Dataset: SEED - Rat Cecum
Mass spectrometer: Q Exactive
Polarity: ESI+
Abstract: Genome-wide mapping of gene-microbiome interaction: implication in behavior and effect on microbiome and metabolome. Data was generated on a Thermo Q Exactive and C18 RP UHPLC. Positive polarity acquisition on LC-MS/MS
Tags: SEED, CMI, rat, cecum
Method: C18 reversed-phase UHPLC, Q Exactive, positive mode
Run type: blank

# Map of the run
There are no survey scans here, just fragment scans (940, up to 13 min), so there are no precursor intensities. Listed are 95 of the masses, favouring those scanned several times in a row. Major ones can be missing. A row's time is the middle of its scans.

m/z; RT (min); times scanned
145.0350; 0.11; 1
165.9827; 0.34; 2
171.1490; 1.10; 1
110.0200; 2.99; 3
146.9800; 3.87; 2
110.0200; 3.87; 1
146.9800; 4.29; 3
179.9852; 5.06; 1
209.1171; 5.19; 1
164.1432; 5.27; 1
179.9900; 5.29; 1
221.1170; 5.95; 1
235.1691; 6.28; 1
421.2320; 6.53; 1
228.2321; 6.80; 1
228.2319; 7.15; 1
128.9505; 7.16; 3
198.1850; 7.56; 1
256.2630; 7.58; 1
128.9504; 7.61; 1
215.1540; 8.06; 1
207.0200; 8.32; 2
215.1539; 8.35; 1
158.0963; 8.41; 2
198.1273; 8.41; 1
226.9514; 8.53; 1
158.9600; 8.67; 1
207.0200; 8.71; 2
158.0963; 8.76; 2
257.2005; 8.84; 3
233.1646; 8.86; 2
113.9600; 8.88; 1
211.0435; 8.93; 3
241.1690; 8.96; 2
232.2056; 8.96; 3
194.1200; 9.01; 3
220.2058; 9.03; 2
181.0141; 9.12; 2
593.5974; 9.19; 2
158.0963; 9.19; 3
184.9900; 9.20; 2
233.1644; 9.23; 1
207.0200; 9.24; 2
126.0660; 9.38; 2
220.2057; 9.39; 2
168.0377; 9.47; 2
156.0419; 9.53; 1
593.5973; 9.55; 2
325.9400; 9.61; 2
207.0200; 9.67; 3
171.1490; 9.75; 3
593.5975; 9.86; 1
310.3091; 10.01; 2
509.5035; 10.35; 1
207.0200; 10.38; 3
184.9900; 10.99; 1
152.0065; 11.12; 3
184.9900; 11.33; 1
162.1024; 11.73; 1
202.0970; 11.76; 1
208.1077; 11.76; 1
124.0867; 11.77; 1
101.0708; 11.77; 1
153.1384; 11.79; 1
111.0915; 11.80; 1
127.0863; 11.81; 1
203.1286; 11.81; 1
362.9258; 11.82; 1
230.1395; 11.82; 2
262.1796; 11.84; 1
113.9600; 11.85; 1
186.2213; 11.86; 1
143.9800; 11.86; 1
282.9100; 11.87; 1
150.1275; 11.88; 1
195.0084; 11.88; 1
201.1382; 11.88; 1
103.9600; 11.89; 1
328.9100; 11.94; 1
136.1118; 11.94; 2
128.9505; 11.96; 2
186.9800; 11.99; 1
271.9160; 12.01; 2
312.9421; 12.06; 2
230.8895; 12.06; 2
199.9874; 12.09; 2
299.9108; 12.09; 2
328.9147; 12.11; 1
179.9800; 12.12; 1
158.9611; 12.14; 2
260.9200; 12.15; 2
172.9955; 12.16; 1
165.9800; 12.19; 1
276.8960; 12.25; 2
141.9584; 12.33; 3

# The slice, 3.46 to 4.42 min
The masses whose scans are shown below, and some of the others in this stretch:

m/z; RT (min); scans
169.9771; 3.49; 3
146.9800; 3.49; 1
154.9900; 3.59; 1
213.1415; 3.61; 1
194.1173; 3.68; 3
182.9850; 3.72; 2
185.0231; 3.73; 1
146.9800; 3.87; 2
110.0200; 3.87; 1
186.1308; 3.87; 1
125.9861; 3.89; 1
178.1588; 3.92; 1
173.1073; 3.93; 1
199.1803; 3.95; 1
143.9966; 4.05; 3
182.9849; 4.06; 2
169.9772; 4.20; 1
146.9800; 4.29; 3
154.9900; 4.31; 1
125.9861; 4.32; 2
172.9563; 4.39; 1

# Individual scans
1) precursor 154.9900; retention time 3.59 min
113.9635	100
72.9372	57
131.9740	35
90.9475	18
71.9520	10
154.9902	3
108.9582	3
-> Likely inorganic or metal-containing ion. Estimated probability 0.80.

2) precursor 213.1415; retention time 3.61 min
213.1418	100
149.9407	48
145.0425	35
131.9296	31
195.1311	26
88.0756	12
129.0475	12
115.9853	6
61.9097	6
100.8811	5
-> Likely inorganic or metal-containing ion. A better scan would help confirm this. Estimated probability 0.78.

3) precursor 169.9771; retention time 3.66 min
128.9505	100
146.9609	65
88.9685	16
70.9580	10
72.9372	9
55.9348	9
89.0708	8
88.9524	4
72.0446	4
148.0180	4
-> Likely inorganic or metal-containing ion. Estimated probability 0.80.

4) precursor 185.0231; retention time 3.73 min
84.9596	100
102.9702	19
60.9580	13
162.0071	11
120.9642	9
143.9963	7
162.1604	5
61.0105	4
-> Likely inorganic or metal-containing ion. Estimated probability 0.80.

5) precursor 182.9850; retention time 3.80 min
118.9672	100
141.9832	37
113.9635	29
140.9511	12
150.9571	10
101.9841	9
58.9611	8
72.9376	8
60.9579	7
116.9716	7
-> Likely inorganic or metal-containing ion. Estimated probability 0.80.

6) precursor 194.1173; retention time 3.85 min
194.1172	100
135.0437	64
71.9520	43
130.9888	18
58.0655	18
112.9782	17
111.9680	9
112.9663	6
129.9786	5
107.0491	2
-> Ion C11H16NO2+, likely [M]+ of C11H16NO2; structure open.

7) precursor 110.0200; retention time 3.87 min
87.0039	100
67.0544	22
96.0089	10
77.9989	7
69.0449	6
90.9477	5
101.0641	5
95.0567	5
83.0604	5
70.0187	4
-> Likely inorganic or metal-containing ion. A better scan would help confirm this. Estimated probability 0.90.

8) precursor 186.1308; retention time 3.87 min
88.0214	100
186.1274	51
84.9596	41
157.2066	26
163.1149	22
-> Ion C10H20NS+, likely [M+H]+ of C10H19NS; structure open. A better scan would help confirm this. Estimated probability 0.77.
Fragment ions: 88.0214 C3H6NS+ (loss of C7H14)

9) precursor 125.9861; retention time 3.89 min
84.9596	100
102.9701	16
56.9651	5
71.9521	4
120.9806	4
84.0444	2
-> Reads as calcium adduct ion (CaC3H4NO2+). Estimated probability 0.65.

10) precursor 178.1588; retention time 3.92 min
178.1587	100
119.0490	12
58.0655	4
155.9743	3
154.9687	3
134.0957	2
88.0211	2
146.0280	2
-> Best ion formula, uncertain: C12H20N+.

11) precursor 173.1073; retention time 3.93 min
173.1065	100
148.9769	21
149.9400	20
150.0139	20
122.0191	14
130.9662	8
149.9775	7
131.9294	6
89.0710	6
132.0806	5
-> Likely inorganic or metal-containing ion. A better scan would help confirm this. Estimated probability 0.78.

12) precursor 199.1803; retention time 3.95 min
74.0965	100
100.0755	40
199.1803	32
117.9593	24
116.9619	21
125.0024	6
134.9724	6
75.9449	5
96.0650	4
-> Ion C11H23N2O+, likely [M+H]+ of C11H22N2O; structure open. A better scan would help confirm this. Estimated probability 0.92.
Chance of each structure for C11H22N2O [M+H]+: 3-cyclohexyl-1,1-diethylurea, CCN(CC)C(=O)NC1CCCCC1, p=0.31; other, p=0.69
Fragment ions: 199.1803 C11H23N2O+ precursor; 100.0755 C5H10NO+ (loss of C6H13N); 74.0965 C4H12N+

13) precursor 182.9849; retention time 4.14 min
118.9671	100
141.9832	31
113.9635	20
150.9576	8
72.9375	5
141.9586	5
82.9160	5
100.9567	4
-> Likely inorganic or metal-containing ion. Estimated probability 0.80.

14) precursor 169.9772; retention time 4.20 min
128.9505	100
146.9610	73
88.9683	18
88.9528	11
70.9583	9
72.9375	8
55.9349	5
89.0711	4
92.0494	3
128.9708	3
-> Likely inorganic or metal-containing ion. Estimated probability 0.80.

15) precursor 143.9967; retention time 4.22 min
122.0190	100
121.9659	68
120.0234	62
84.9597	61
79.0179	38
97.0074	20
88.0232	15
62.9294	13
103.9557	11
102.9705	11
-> Likely inorganic or metal-containing ion. A better scan would help confirm this. Estimated probability 0.78.

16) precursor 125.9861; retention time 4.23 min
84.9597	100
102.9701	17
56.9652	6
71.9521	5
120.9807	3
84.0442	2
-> Reads as calcium adduct ion (CaC3H4NO2+). Estimated probability 0.65.

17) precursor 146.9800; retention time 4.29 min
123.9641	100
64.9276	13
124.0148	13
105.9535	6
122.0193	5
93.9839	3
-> Likely inorganic or metal-containing ion. A better scan would help confirm this. Estimated probability 0.78.

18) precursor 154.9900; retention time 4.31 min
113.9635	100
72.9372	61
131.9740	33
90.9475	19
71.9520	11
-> Likely inorganic or metal-containing ion. Estimated probability 0.80.

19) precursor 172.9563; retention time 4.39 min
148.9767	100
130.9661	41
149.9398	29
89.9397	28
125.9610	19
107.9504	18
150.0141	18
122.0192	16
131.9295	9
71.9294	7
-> Likely inorganic or metal-containing ion. Estimated probability 0.80.

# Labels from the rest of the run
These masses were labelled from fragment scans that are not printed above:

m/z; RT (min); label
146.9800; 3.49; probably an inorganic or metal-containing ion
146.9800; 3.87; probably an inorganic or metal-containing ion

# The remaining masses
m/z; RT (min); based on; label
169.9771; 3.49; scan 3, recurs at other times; probably an inorganic or metal-containing ion (perhaps background, or a peak's tail)
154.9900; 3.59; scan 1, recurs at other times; probably an inorganic or metal-containing ion (perhaps background, or a peak's tail)
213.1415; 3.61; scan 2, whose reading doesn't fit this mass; not assigned
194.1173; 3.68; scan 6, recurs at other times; probably C11H16NO2 [M]+ (perhaps background, or a peak's tail)
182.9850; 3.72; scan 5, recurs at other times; probably an inorganic or metal-containing ion (perhaps background, or a peak's tail)
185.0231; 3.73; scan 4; probably an inorganic or metal-containing ion
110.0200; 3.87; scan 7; probably an inorganic or metal-containing ion
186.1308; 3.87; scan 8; probably C10H19NS [M+H]+
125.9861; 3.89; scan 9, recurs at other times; probably a calcium adduct ion (perhaps background, or a peak's tail)
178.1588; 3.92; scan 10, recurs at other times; tentatively C12H20N+ (perhaps background, or a peak's tail)
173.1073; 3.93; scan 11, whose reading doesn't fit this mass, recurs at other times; not assigned (perhaps background, or a peak's tail)
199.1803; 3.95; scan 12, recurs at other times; probably C11H22N2O [M+H]+ (perhaps background, or a peak's tail)
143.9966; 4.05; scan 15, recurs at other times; probably an inorganic or metal-containing ion (perhaps background, or a peak's tail)
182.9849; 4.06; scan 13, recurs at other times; probably an inorganic or metal-containing ion (perhaps background, or a peak's tail)
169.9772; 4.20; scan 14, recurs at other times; probably an inorganic or metal-containing ion (perhaps background, or a peak's tail)
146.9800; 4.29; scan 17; probably an inorganic or metal-containing ion
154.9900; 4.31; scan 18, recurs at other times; probably an inorganic or metal-containing ion (perhaps background, or a peak's tail)
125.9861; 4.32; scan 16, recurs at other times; probably a calcium adduct ion (perhaps background, or a peak's tail)
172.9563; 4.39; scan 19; probably an inorganic or metal-containing ion